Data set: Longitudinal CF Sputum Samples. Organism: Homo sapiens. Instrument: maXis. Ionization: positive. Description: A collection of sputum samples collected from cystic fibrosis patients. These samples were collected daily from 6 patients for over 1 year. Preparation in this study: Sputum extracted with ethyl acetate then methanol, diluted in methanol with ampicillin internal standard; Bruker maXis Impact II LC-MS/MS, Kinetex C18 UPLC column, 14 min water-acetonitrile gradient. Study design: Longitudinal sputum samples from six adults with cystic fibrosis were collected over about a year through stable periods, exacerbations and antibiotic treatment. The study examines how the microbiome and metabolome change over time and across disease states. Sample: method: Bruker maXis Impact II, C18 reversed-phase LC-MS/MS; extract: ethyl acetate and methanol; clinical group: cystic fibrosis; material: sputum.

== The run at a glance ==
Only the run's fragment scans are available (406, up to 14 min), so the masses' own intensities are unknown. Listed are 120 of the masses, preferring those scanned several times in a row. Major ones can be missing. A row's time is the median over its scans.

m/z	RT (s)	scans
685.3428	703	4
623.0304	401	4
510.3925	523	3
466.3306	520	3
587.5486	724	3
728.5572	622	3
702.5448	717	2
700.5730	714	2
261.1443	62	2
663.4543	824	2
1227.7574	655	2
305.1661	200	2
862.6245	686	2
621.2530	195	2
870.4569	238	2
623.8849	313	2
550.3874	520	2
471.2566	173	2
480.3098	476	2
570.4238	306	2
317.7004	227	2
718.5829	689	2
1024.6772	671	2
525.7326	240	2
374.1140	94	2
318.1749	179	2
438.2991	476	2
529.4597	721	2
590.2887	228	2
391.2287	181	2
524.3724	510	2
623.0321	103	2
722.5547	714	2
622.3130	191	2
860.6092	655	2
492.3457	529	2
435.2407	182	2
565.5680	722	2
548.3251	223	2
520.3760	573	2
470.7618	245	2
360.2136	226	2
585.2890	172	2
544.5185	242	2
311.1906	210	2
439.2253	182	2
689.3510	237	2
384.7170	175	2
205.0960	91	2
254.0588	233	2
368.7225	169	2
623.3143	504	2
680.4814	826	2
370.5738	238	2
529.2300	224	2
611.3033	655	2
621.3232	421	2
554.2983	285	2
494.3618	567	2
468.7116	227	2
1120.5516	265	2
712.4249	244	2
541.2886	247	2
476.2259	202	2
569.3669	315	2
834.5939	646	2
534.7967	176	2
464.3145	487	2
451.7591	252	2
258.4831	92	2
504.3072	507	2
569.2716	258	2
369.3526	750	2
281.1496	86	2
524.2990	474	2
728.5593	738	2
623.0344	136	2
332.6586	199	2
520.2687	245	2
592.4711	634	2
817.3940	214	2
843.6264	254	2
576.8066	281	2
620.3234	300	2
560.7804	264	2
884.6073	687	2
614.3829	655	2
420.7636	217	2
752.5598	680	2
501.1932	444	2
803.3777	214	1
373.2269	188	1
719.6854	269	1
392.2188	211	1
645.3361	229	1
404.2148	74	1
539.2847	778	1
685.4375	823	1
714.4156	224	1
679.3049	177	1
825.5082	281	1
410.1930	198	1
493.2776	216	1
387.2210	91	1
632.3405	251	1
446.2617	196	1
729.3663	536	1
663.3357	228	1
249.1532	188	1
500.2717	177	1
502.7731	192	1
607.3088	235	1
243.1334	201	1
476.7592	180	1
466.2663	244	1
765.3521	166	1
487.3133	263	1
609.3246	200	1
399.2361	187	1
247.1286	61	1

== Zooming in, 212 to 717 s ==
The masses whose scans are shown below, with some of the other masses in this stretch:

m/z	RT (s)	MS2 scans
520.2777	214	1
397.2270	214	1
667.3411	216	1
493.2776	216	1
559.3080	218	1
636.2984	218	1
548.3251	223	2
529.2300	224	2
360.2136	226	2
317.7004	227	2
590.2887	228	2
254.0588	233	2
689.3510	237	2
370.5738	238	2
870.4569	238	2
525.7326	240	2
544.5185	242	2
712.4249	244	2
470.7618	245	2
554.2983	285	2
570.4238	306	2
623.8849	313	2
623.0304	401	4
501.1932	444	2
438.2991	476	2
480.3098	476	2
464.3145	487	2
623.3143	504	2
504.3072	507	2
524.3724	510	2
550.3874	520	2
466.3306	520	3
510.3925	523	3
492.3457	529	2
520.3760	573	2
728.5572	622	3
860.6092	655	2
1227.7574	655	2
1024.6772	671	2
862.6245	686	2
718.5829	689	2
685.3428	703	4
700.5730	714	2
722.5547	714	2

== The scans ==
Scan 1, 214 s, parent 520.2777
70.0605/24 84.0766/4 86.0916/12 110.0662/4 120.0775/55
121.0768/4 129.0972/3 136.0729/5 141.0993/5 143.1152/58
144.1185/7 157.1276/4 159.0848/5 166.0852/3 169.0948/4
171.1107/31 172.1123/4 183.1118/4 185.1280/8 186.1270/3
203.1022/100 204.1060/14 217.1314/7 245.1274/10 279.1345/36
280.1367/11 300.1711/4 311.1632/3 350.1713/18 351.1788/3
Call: Tentative composition C25H38N5O7+. (p = 0.71).
Peak formulas, by exact mass: m/z 185.1280 C9H17N2O2+ | m/z 203.1022 C8H15N2O4+ | m/z 245.1274 C14H17N2O2+ | m/z 279.1345 C14H19N2O4+

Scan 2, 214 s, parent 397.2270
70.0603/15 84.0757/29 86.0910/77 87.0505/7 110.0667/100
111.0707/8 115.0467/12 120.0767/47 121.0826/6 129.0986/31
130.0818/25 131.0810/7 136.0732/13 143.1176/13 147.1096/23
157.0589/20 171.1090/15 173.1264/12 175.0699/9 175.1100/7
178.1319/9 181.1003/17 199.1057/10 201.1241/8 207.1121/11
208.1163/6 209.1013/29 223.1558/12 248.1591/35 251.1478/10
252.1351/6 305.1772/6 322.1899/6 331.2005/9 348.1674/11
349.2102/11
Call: Low-mass fragments fit 143.1176 C7H15N2O+, 131.0810 C5H11N2O2+.

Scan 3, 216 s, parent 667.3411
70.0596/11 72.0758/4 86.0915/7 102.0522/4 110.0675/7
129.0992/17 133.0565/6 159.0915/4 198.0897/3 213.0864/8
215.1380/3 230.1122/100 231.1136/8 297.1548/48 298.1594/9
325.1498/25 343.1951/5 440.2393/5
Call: Tentative composition C29H47N8O10+. (p = 0.54).
Peak formulas, by exact mass: m/z 213.0864 C9H13N2O4+ | m/z 230.1122 C9H16N3O4+ | m/z 343.1951 C14H31O9+

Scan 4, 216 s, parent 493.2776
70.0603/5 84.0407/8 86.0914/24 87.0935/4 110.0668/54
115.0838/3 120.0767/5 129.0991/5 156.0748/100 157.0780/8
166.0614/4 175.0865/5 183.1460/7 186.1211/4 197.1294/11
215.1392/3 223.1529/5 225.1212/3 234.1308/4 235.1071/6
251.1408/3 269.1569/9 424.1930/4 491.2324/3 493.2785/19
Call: Tentative composition C23H37N6O6+. (p = 0.54).
Peak formulas, by exact mass: m/z 175.0865 C10H11N2O+ | m/z 223.1529 C10H23O5+ | m/z 235.1071 C12H15N2O3+ | m/z 269.1569 C7H21N6O5+ | m/z 493.2785 precursor

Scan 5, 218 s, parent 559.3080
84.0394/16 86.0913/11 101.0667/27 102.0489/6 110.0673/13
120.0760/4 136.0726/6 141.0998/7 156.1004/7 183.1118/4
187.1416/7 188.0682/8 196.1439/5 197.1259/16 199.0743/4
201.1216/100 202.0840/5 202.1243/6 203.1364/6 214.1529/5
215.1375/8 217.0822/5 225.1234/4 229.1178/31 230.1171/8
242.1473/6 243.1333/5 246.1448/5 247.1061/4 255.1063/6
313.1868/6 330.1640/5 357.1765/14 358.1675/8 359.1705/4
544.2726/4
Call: Ion C24H43N6O9+, likely [M+H]+ of C24H42N6O9; structure open. (p = 0.73).
Peak formulas, by exact mass: m/z 183.1118 C9H15N2O2+ | m/z 196.1439 C10H18N3O+ | m/z 197.1259 C8H15N5O+• | m/z 225.1234 C11H17N2O3+ | m/z 229.1178 C10H17N2O4+ | m/z 230.1171 C14H16NO2+ | m/z 243.1333 C11H19N2O4+ | m/z 246.1448 C10H20N3O4+ | m/z 255.1063 C9H19O8+ | m/z 313.1868 C14H25N4O4+ | m/z 357.1765 C15H25N4O6+

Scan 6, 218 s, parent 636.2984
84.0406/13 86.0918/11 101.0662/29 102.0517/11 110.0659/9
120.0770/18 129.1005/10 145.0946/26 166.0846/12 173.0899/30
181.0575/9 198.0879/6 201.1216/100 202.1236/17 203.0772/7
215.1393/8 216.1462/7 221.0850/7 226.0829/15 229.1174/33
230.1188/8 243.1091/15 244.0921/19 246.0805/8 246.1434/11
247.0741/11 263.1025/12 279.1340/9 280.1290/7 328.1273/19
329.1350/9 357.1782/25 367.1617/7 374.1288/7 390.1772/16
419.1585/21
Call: Ion C28H42N7O10+, likely [M+H]+ of C28H41N7O10; structure open. (p = 0.88).
Peak formulas, by exact mass: m/z 166.0846 C7H10N4O+• | m/z 203.0772 C6H11N4O4+ | m/z 215.1393 C10H19N2O3+ | m/z 226.0829 C10H8N7+ | m/z 229.1174 C10H17N2O4+ | m/z 243.1091 C9H15N4O4+ | m/z 244.0921 C9H14N3O5+ | m/z 246.0805 C6H16NO9+ | m/z 246.1434 C10H20N3O4+ | m/z 247.0741 C17H11O2+ | m/z 329.1350 C15H17N6O3+ | m/z 374.1288 C13H20N5O8+ | m/z 390.1772 C18H24N5O5+

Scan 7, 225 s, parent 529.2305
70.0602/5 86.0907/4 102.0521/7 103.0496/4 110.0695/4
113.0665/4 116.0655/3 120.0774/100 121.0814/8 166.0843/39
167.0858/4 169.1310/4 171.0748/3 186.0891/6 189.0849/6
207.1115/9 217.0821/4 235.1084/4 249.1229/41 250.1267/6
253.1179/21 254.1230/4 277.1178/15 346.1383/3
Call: Ion C26H33N4O8+, likely [M+H]+ of C26H32N4O8; structure open. (p = 0.98). Class: Polypeptides.
Possible structures for C26H32N4O8 [M+H]+ (probability): NC(Cc1ccccc1)C(=O)NC(CCC(=O)O)C(=O)NC(CO)C(=O)NC(Cc1ccccc1)C(=O)O (in silico), p=0.22 | not listed, p=0.78
Peak formulas, by exact mass: m/z 166.0843 C7H10N4O+• | m/z 207.1115 C11H15N2O2+ | m/z 249.1229 C13H17N2O3+ | m/z 253.1179 C12H17N2O4+ | m/z 277.1178 C14H17N2O4+

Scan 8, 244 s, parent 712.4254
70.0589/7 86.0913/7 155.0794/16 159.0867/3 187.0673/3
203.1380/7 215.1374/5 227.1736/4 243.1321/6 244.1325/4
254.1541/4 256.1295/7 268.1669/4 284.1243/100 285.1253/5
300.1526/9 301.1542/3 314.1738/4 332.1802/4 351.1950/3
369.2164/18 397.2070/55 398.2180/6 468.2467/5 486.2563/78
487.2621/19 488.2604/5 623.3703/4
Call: Ion C33H58N7O10+, likely [M+H]+ of C33H57N7O10; structure open. (p = 0.92). Class: Carboxylic acids and derivatives.
Peak formulas, by exact mass: m/z 155.0794 C5H9N5O+• | m/z 203.1380 C9H19N2O3+ | m/z 254.1541 C17H20NO+ | m/z 332.1802 C14H26N3O6+ | m/z 369.2164 C22H29N2O3+ | m/z 398.2180 C20H32NO7+

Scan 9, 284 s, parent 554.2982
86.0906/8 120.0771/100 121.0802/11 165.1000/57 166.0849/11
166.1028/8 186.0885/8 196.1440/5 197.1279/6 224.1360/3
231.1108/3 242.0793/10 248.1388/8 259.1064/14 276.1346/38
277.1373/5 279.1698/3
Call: The ion is C29H40N5O6+. (p = 1.00).
Peak formulas, by exact mass: m/z 196.1440 C10H18N3O+ | m/z 197.1279 C10H17N2O2+ | m/z 242.0793 C12H10N4O2+• | m/z 248.1388 C13H18N3O2+ | m/z 259.1064 C14H15N2O3+

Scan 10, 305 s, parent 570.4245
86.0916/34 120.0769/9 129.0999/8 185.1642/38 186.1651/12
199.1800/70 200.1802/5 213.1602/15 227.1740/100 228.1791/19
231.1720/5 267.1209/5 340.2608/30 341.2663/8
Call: Ion C29H56N5O6+, likely [M+H]+ of C29H55N5O6; structure open. (p = 0.99).
Peak formulas, by exact mass: m/z 185.1642 C10H21N2O+ | m/z 199.1800 C11H23N2O+ | m/z 213.1602 C11H21N2O2+ | m/z 227.1740 C12H23N2O2+

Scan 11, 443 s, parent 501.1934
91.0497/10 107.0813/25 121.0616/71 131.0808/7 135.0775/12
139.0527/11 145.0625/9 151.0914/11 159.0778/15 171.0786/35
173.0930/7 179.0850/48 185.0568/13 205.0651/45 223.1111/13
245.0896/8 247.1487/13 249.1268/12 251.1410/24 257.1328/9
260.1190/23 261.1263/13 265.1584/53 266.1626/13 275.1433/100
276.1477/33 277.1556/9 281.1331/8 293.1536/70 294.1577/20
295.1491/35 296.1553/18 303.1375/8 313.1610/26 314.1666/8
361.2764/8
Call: Neutral formula C25H31F3O5S ([M+H]+); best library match Fluticasone propionate, SMILES CCC(=O)OC1(C(=O)SCF)C(C)CC2C3CC(F)C4=CC(=O)C=CC4(C)C3(F)C(O)CC21C.
Peak formulas, by exact mass: m/z 151.0914 C10H12F+ | m/z 179.0850 C14H11+ | m/z 185.0568 C10H8F3+ | m/z 223.1111 C16H15O+ | m/z 247.1487 C16H20FO+ | m/z 249.1268 C18H17O+ | m/z 261.1263 C19H17O+

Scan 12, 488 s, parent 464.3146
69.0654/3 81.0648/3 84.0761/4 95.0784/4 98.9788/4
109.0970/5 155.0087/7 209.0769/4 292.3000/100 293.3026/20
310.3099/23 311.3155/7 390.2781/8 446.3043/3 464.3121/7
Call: C23H46NO6P, seen as [M+H]+: LPE O-18:2. Compound class: ether lysophosphatidylethanolamine.
Peak formulas, by exact mass: m/z 292.3000 C20H38N+ | m/z 310.3099 C20H40NO+ | m/z 464.3121 precursor

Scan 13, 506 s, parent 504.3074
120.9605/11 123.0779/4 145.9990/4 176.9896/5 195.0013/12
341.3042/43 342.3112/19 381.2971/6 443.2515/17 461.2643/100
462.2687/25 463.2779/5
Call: Tentative: LPE 18:0 (C23H48NO7P, [M+Na]+).
Peak formulas, by exact mass: m/z 145.9990 C4H5NO3P+ | m/z 341.3042 C21H41O3+ | m/z 381.2971 C21H42NaO4+ | m/z 443.2515 C21H41NaO6P+ (loss of C2H7NO) | m/z 461.2643 C21H43NaO7P+ (loss of C2H5N)

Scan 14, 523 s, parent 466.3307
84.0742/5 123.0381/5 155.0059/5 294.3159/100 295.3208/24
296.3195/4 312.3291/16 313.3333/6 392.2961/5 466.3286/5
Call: C23H48NO6P, seen as [M+H]+: LPE O-18:1.
Peak formulas, by exact mass: m/z 294.3159 C20H40N+ | m/z 466.3286 precursor

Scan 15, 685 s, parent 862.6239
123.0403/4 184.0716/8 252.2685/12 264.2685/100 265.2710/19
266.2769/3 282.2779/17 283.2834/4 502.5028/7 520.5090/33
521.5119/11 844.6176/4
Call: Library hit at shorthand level: Hex2Cer 18:1;O2/16:0 | C46H87NO13 | [M+H]+. Class: dihexosylceramide.
Peak formulas, by exact mass: m/z 252.2685 C17H34N+ | m/z 264.2685 C18H34N+ | m/z 282.2779 C18H36NO+ | m/z 520.5090 C34H66NO2+

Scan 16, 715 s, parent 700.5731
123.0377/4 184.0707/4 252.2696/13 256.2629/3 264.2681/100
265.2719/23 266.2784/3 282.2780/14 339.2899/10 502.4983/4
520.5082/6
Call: The fragments point to hexosylceramide: HexCer 18:1;O2/16:0, C40H77NO8, [M+H]+.
Peak formulas, by exact mass: m/z 264.2681 C18H34N+ | m/z 282.2780 C18H36NO+ | m/z 339.2899 C21H39O3+ | m/z 520.5082 C34H66NO2+

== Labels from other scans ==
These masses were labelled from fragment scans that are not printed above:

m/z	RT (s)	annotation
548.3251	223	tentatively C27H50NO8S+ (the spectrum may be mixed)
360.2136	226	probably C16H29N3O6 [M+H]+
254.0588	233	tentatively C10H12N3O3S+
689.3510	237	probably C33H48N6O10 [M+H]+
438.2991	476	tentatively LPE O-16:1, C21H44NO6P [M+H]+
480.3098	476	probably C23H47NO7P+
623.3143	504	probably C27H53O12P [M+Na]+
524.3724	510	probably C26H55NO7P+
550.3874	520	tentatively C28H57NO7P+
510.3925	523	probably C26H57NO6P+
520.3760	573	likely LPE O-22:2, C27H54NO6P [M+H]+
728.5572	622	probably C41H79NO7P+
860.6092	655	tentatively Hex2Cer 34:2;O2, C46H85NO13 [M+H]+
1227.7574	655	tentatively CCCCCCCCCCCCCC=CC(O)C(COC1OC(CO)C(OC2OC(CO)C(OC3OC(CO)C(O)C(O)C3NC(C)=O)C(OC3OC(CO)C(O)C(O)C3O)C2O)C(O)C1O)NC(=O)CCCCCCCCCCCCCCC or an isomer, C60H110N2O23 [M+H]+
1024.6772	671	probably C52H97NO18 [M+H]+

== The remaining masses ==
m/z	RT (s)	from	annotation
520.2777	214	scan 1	tentatively C25H38N5O7+
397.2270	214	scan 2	no label
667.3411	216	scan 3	tentatively C29H47N8O10+
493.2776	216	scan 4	tentatively C23H37N6O6+
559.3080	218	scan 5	probably C24H42N6O9 [M+H]+
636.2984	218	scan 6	probably C28H41N7O10 [M+H]+
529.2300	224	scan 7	probably C26H32N4O8 [M+H]+
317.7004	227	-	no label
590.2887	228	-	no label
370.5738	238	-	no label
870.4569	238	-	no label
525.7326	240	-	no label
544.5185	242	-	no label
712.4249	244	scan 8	probably C33H57N7O10 [M+H]+
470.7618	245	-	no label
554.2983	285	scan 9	C29H40N5O6+
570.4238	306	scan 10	probably C29H55N5O6 [M+H]+
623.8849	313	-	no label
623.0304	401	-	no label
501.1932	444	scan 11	putatively Fluticasone propionate, C25H31F3O5S [M+H]+
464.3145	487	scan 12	putatively LPE O-18:2, C23H46NO6P [M+H]+
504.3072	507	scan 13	tentatively LPE 18:0 or an isomer, C23H48NO7P [M+Na]+
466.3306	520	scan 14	putatively LPE O-18:1, C23H48NO6P [M+H]+
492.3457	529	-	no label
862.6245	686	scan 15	putatively Hex2Cer 18:1;O2/16:0, C46H87NO13 [M+H]+
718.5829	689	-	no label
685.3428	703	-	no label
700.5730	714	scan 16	HexCer 18:1;O2/16:0, C40H77NO8 [M+H]+
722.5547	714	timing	probably [M+Na]+ of the molecule that gives 700.5730 (HexCer 18:1;O2/16:0)

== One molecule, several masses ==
- At 714 s, 2 masses probably come from one molecule, HexCer 18:1;O2/16:0 (C40H77NO8): 700.5730 [M+H]+ and 722.5547 [M+Na]+.